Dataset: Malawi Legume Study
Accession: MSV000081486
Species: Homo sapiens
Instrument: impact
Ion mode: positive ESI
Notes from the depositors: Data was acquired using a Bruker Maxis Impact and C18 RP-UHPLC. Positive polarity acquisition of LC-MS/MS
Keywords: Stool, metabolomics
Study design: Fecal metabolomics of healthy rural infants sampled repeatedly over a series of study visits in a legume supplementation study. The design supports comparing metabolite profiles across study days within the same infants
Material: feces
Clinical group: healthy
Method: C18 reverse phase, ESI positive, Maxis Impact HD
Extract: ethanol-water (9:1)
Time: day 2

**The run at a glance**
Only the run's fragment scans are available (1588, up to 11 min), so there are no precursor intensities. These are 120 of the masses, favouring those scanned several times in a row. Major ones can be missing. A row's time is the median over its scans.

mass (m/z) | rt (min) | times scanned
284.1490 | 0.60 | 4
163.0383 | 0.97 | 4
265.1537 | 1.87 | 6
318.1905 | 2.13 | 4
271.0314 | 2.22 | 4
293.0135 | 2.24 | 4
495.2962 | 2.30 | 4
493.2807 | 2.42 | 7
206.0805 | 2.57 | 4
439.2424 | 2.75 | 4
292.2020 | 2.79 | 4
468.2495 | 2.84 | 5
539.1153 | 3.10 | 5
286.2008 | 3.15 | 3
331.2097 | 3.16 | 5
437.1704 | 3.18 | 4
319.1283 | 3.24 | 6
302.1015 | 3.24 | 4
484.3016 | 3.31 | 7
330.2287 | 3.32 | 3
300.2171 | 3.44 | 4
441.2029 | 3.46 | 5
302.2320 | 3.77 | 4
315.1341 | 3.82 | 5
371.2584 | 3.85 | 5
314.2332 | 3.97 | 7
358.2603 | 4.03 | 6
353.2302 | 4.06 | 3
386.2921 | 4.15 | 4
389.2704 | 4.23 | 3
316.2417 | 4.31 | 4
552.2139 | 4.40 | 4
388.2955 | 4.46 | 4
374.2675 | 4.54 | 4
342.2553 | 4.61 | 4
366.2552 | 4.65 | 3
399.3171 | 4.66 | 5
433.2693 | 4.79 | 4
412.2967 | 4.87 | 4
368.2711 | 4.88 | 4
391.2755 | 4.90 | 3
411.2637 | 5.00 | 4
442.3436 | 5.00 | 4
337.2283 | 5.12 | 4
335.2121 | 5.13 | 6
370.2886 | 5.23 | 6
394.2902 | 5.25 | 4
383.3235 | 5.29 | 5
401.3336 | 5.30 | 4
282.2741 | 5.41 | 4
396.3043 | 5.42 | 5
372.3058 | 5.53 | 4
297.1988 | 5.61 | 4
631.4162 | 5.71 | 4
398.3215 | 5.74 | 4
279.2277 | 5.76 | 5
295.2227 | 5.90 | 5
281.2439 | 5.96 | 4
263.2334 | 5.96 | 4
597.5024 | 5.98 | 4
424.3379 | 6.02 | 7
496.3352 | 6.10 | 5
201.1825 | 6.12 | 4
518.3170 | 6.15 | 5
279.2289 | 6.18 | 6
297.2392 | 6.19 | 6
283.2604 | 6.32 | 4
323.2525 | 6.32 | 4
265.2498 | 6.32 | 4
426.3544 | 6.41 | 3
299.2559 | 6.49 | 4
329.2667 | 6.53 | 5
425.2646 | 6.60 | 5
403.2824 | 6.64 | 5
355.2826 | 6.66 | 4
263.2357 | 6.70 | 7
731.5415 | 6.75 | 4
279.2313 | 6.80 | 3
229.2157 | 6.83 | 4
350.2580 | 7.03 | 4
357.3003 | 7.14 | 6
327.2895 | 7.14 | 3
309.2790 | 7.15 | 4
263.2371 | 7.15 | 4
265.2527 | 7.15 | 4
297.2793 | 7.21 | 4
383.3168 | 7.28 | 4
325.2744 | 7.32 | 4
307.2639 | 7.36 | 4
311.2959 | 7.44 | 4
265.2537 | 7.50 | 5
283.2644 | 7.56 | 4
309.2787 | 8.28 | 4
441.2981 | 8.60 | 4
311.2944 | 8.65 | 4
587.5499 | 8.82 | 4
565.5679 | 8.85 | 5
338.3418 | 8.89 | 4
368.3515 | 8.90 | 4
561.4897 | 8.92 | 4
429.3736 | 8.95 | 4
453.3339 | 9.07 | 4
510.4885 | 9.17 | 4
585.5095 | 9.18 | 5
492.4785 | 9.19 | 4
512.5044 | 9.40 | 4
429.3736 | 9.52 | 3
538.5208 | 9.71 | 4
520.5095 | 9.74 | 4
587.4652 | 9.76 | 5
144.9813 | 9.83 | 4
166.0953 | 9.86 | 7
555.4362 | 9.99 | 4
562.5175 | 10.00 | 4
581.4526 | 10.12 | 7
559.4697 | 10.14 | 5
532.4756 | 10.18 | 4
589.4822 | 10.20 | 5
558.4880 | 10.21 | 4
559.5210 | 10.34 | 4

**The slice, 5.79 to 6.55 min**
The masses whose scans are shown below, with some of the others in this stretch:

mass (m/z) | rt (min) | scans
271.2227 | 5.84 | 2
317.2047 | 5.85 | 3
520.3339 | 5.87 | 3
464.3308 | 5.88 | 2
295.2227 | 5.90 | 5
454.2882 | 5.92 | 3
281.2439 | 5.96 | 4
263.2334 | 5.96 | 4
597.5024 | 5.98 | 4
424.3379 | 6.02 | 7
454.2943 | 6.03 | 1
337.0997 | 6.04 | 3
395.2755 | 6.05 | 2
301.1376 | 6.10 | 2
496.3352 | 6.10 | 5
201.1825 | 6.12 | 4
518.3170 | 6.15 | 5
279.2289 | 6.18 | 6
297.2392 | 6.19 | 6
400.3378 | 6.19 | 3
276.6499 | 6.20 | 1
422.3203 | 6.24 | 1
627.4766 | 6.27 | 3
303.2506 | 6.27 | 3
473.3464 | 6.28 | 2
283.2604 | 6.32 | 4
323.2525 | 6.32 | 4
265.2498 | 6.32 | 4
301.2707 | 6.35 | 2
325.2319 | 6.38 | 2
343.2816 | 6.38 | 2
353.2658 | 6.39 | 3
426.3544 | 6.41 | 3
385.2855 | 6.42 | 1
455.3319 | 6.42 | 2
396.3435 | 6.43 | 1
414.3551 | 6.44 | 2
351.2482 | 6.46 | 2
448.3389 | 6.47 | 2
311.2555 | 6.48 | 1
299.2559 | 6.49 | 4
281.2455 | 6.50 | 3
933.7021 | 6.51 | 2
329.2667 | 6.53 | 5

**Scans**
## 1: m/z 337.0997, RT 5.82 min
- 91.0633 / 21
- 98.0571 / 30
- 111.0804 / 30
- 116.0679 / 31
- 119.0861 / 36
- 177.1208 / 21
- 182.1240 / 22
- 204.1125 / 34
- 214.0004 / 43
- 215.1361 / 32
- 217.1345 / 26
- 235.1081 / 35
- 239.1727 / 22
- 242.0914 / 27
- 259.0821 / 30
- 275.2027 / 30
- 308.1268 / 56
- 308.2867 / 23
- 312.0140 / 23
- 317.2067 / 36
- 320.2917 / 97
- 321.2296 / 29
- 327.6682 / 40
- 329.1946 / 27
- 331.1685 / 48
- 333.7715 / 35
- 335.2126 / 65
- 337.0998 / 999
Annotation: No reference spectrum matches. Formula: undetermined. Low-mass fragments fit 119.0861 C9H11+, 111.0804 C7H11O+.

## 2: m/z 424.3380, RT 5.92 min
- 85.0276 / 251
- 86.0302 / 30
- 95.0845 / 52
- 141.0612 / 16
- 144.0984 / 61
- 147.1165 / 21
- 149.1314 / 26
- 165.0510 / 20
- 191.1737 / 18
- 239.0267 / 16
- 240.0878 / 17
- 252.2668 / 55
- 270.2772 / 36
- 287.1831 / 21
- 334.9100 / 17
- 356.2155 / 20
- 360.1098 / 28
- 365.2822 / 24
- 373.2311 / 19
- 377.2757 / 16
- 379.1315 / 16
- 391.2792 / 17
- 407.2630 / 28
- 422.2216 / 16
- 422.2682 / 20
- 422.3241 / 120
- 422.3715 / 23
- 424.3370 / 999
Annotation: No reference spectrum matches. Formula: undetermined. Low-mass fragments fit 149.1314 C11H17+, 147.1165 C11H15+, 95.0845 C7H11+, 85.0276 C4H5O2+.

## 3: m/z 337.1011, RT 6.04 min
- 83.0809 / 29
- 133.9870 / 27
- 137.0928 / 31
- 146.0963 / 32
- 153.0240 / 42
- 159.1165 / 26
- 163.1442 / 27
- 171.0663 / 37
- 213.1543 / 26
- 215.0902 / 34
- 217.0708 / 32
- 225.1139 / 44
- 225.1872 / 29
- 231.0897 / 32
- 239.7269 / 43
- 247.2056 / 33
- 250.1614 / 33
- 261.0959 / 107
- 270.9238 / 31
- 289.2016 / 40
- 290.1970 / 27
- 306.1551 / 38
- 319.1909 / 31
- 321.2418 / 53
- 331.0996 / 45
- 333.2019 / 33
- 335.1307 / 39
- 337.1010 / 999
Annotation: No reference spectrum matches. Formula: undetermined. Low-mass fragments fit 146.0963 C10H12N+.

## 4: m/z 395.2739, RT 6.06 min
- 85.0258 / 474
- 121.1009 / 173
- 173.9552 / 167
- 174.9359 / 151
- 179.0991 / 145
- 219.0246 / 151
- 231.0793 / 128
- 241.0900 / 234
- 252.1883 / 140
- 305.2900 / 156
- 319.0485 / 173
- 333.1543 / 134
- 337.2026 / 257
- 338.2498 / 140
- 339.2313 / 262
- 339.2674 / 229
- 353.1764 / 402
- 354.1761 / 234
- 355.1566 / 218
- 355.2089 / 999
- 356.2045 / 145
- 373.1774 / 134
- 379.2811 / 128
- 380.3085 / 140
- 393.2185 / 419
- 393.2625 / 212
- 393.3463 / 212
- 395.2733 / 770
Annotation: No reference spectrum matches. Formula: undetermined. Low-mass fragments fit 121.1009 C9H13+.

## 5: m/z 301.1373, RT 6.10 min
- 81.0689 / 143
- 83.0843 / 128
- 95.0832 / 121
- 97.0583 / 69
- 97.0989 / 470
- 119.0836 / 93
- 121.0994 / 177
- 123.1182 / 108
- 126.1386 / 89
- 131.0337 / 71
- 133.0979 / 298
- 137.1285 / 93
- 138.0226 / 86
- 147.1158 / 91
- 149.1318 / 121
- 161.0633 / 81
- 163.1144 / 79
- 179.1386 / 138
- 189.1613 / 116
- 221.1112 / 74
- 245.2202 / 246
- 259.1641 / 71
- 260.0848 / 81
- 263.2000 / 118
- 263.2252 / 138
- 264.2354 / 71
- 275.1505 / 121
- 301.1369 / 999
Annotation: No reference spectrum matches. Formula: undetermined. Low-mass fragments fit 149.1318 C11H17+, 147.1158 C11H15+, 83.0843 C6H11+, 81.0689 C6H9+.

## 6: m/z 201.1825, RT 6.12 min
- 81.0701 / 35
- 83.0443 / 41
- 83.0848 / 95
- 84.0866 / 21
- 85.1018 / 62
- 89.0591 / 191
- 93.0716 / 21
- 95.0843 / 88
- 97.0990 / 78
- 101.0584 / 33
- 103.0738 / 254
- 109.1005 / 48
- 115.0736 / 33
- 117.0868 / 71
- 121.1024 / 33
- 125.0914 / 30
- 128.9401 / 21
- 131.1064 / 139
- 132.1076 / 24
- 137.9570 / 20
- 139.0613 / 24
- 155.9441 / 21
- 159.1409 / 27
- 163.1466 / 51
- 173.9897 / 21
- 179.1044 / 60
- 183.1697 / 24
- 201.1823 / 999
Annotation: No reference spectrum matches. Formula: undetermined. Low-mass fragments fit 89.0591 C4H9O2+, 83.0848 C6H11+. Possible markers: 89.0591 (polyethylene glycol unit).

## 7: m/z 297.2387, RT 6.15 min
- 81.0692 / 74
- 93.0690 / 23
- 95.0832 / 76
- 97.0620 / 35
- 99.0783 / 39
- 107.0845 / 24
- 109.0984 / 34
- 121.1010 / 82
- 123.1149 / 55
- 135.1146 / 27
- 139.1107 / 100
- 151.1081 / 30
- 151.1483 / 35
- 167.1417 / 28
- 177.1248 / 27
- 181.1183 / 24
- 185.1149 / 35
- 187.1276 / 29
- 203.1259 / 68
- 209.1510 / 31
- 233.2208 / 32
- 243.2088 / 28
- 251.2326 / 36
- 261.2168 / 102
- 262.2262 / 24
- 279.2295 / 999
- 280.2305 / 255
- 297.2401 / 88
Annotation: Best ion formula, uncertain: C16H34NaO3+. This ion alone may not settle the call. (p = 0.62).
Peaks: 81.0692: C6H9+ | 121.1010: C9H13+ | 139.1107: C9H15O+ | 279.2295: C16H32NaO2+ (loss of H2O) | 297.2401: precursor

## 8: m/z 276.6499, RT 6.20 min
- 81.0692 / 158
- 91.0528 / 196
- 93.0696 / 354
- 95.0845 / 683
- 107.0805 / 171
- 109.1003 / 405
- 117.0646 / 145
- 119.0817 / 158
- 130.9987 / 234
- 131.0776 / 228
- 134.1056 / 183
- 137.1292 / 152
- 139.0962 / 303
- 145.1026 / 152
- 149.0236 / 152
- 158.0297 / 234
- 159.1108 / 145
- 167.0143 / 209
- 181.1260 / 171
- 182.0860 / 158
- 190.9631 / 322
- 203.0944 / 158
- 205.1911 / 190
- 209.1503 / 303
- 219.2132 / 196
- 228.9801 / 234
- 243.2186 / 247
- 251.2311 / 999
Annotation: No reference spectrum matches. Formula: undetermined.

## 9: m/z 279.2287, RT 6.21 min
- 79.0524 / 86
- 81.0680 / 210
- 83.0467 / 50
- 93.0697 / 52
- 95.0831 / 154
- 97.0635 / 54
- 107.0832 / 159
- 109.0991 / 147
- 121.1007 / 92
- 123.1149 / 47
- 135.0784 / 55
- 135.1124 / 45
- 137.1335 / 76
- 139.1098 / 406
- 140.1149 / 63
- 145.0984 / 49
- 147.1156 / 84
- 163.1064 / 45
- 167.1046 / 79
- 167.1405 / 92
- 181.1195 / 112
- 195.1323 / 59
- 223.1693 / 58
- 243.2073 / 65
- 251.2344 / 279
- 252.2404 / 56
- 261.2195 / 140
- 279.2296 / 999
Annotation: Best ion formula, uncertain: C16H32NaO2+. This scan alone may not settle the call. (p = 0.83).
Structure candidates for C16H32O2 [M+Na]+, most likely first: Hexyl decanoate, CCCCCCCCCC(=O)OCCCCCC (0.24) | Butyl laurate, CCCCCCCCCCCC(=O)OCCCC (0.09) | Octyl octanoate, CCCCCCCCOC(=O)CCCCCCC (0.06) | Pentyl Undecanoate, CCCCCCCCCCC(=O)OCCCCC (0.06) | not listed (0.55)
Peaks: 83.0467: C3H8NaO+ (loss of C13H24O) | 93.0697: C7H9+ | 97.0635: C6H9O+ | 121.1007: C9H13+ | 135.0784: C7H12NaO+ (loss of C9H20O) | 139.1098: C7H16NaO+ (loss of C9H16O) | 167.1046: C8H16NaO2+ (loss of C8H16) | 167.1405: C9H20NaO+ (loss of C7H12O) | 181.1195: C9H18NaO2+ (loss of C7H14) | 251.2344: C15H32NaO+ (loss of CO) | 261.2195: C16H30NaO+ (loss of H2O) | 279.2296: precursor

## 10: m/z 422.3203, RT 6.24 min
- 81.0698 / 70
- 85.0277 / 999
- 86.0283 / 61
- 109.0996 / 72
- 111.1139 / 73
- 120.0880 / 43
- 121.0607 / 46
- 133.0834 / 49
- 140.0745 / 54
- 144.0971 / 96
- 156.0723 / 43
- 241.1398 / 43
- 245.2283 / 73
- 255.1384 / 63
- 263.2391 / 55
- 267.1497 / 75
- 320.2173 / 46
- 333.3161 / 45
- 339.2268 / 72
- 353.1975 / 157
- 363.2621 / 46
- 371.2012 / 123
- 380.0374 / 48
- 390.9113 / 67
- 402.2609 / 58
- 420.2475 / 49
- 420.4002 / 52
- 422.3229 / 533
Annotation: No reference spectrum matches. Formula: undetermined. Low-mass fragments fit 85.0277 C4H5O2+, 81.0698 C6H9+.

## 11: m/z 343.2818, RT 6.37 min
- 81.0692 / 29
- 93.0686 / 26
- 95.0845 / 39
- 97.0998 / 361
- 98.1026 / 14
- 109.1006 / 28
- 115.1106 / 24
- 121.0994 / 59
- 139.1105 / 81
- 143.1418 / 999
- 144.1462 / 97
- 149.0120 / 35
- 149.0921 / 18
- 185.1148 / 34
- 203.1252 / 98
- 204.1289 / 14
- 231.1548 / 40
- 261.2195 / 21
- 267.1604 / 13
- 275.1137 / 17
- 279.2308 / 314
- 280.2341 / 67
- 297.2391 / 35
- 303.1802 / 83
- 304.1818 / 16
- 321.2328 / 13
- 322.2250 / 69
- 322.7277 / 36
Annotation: Best ion formula, uncertain: C20H39O4+. This scan alone may not settle the call. (p = 0.81).
Structure candidates for C20H38O4 [M+H]+, most likely first: MEDICA 16, CC(C)(CCCCCCCCCCC(C)(C)CC(=O)O)CC(=O)O (0.25) | not listed (0.75)
Peaks: 139.1105: C9H15O+ | 143.1418: C9H19O+ | 279.2308: C18H31O2+

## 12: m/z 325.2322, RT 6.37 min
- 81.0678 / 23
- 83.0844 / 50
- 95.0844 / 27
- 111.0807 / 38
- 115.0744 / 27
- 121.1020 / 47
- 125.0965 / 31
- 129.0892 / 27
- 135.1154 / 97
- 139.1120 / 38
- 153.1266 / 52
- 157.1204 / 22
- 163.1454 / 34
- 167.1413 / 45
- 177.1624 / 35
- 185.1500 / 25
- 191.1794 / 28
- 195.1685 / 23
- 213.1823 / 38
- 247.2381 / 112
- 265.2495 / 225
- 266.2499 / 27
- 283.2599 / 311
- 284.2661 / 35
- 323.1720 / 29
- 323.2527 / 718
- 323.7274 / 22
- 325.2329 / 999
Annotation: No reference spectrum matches. Formula: undetermined. Low-mass fragments fit 139.1120 C9H15O+, 111.0807 C7H11O+, 83.0844 C6H11+.

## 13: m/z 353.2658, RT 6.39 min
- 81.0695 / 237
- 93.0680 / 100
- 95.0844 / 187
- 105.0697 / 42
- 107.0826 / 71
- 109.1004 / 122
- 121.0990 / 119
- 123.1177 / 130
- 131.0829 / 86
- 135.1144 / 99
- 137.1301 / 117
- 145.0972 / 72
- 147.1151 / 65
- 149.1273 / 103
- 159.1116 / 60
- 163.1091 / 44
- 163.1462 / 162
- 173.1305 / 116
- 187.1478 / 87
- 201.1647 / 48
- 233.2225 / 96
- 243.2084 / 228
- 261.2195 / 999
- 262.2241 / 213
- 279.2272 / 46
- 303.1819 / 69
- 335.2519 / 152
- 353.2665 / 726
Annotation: Ion formula C21H37O4+; adduct and structure open. This scan alone may not settle the call. (p = 0.96).
Peaks: 81.0695: C6H9+ | 95.0844: C7H11+ | 105.0697: C8H9+ | 109.1004: C8H13+ | 187.1478: C14H19+ | 243.2084: C18H27+ | 261.2195: C18H29O+ (loss of C3H8O3) | 353.2665: precursor

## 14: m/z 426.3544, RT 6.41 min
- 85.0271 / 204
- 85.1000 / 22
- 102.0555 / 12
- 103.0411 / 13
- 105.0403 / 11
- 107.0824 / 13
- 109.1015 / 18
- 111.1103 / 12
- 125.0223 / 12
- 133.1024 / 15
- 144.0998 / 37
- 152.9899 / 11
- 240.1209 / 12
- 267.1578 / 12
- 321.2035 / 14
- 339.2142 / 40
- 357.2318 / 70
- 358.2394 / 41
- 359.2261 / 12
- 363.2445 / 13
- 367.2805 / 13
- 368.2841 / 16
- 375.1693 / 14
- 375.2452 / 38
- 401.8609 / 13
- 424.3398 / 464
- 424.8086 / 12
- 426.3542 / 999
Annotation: Best ion formula, uncertain: C25H48NO4+. This scan alone may not settle the call.

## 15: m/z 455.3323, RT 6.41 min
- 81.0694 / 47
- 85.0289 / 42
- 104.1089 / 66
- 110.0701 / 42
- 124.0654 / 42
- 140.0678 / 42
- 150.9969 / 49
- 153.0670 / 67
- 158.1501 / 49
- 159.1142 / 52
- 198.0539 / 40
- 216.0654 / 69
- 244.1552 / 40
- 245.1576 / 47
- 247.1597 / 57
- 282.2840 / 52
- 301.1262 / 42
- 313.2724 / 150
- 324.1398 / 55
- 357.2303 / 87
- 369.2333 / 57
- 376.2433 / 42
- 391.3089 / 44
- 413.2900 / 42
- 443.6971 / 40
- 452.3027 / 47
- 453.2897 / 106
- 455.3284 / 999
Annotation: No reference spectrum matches. Formula: undetermined. Low-mass fragments fit 110.0701 C5H8N3+, 85.0289 C4H5O2+, 81.0694 C6H9+. Possible markers: 110.0701 (histidine immonium).

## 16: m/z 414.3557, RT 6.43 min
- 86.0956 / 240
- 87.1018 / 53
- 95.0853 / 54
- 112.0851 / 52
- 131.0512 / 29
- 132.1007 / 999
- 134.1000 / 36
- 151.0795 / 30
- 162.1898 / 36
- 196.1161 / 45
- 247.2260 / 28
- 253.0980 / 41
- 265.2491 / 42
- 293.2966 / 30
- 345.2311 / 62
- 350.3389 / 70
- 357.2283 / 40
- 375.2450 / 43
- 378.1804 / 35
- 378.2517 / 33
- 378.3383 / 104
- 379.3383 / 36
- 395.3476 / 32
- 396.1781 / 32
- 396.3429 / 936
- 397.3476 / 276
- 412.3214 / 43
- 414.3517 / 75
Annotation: Ion formula C24H48NO4+; adduct and structure open. This scan alone may not settle the call.

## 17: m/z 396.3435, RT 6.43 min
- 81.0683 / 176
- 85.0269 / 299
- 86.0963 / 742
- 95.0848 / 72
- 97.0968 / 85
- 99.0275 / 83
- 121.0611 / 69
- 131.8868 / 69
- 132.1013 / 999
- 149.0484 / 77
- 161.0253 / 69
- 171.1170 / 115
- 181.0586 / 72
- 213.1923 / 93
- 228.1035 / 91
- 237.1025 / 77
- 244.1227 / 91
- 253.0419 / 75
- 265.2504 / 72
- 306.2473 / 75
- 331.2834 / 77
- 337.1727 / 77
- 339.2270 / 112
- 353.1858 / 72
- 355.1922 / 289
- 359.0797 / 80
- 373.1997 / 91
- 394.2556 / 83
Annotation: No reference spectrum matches. Formula: undetermined. Low-mass fragments fit 171.1170 C13H15+, 95.0848 C7H11+, 86.0963 C5H12N+. Possible markers: 86.0963 (leucine or isoleucine immonium).

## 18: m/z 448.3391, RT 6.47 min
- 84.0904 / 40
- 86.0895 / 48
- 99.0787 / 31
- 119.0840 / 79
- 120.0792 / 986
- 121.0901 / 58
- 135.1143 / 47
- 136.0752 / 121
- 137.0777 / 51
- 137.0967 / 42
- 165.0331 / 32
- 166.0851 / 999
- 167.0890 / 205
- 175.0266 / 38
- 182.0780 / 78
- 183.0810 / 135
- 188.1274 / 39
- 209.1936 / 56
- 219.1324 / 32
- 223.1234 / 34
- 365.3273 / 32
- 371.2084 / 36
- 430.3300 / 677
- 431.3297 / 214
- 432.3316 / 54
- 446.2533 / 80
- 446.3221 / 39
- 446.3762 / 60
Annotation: Ion formula C27H46NO4+; adduct and structure open. This scan alone may not settle the call. (p = 0.94).
Peaks: 136.0752: C8H10NO+ | 166.0851: C9H12NO2+ | 183.0810: C13H11O+ | 430.3300: C27H44NO3+ (loss of H2O)

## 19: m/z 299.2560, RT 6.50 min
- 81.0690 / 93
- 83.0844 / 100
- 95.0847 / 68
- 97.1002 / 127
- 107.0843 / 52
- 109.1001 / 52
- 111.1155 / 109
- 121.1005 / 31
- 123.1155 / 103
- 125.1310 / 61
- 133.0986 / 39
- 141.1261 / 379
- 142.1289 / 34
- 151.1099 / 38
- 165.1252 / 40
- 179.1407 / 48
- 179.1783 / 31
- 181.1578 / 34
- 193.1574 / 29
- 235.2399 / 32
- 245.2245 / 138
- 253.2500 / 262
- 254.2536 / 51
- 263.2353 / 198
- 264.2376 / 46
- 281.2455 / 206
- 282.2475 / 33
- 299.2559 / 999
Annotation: C18H35O3+; most likely C18H34O3 as [M+H]+. No structure assigned. (p = 0.89). Likely class: Fatty Acyls.
Structure candidates for C18H34O3 [M+H]+, most likely first: 10-Oxooctadecanoic acid, CCCCCCCCC(=O)CCCCCCCCC(=O)O (0.26) | FA 18:1+1O, CCCCCCCCC1OC1CCCCCCCC(=O)O (0.05) | not listed (0.69)
Peaks: 81.0690: C6H9+ | 83.0844: C6H11+ | 95.0847: C7H11+ | 97.1002: C7H13+ | 107.0843: C8H11+ | 109.1001: C8H13+ (loss of C10H22O3) | 111.1155: C8H15+ (loss of C10H20O3) | 121.1005: C9H13+ | 123.1155: C9H15+ (loss of C9H20O3) | 141.1261: C9H17O+ (loss of C9H18O2) | 179.1783: C13H23+ (loss of C5H12O3) | 181.1578: C12H21O+ (loss of C6H14O2) | 235.2399: C17H31+ (loss of CH2O2 + H2O) | 245.2245: C18H29+ (loss of 3 H2O) | 263.2353: C18H31O+ (loss of 2 H2O) | 281.2455: C18H33O2+ (loss of H2O) | 299.2559: precursor

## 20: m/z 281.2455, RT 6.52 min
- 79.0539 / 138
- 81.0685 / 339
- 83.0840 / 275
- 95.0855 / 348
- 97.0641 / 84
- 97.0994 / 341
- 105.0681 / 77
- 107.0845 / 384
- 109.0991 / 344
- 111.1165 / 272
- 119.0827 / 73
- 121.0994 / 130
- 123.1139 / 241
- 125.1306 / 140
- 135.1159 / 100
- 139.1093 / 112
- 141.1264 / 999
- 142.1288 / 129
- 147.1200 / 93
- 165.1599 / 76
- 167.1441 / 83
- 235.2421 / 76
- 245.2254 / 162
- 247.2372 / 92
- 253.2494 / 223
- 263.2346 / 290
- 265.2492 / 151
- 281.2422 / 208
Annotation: Appears at about the same time as scan 19, and the two masses fit one molecule, C18H34O3, as [M+H]+ there and [M+H-H2O]+ here. The ion is then C18H33O2+.
Peaks: 79.0539: C6H7+ | 95.0855: C7H11+ (loss of C11H22O2) | 97.0641: C6H9O+ (loss of C12H24O) | 107.0845: C8H11+ (loss of C10H22O2) | 111.1165: C8H15+ (loss of C10H18O2) | 135.1159: C10H15+ (loss of C8H18O2) | 141.1264: C9H17O+ (loss of C9H16O) | 235.2421: C17H31+ (loss of CH2O2) | 245.2254: C18H29+ (loss of 2 H2O) | 263.2346: C18H31O+ (loss of H2O)

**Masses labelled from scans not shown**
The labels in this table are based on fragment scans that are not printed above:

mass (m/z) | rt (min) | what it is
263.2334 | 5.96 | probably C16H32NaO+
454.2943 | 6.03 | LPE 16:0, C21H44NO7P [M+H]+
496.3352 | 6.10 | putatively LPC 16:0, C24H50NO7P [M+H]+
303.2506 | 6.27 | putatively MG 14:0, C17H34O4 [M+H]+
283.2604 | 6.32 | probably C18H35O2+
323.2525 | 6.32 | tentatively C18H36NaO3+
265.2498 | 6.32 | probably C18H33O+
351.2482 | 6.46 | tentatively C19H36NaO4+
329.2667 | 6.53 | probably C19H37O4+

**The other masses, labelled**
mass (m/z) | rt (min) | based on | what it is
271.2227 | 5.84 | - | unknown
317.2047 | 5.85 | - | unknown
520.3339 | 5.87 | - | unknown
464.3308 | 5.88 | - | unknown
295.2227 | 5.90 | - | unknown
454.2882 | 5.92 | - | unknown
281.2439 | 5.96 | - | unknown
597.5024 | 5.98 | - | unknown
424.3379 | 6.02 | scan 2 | unknown
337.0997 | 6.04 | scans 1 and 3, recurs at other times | unknown (perhaps background, or a peak's tail)
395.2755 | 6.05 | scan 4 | unknown
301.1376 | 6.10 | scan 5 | unknown
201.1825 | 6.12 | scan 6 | unknown
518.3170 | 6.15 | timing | probably [M+Na]+ of the molecule that gives 496.3352 (putatively LPC 16:0)
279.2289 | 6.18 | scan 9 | tentatively C16H32NaO2+
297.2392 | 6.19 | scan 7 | tentatively C16H34NaO3+
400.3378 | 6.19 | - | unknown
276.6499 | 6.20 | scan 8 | unknown
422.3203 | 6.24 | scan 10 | unknown
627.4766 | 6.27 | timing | probably [2M+Na]+ of the molecule that gives 303.2506 (putatively MG 14:0)
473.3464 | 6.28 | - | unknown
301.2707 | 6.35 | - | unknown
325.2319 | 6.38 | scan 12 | unknown
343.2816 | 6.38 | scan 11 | tentatively C20H39O4+
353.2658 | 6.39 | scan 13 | probably C21H37O4+
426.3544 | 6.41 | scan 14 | tentatively C25H48NO4+
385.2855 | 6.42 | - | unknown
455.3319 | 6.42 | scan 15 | unknown
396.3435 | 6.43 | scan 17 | unknown
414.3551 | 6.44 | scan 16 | probably C24H48NO4+
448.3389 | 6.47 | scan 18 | probably C27H46NO4+
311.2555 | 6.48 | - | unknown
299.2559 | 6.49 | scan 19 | probably C18H34O3 [M+H]+
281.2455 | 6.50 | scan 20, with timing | probably [M+H-H2O]+ of the molecule that gives 299.2559 (C18H34O3)
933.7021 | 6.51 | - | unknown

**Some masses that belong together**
- At 6.10 min, 2 masses probably come from one molecule, putatively LPC 16:0 (C24H50NO7P): 496.3352 [M+H]+ and 518.3170 [M+Na]+.
- At 6.27 min, 2 masses probably come from one molecule, putatively MG 14:0 (C17H34O4): 303.2506 [M+H]+ and 627.4766 [2M+Na]+.
- At 6.49 min, 2 masses probably come from one molecule, C18H34O3: 299.2559 [M+H]+ and 281.2455 [M+H-H2O]+.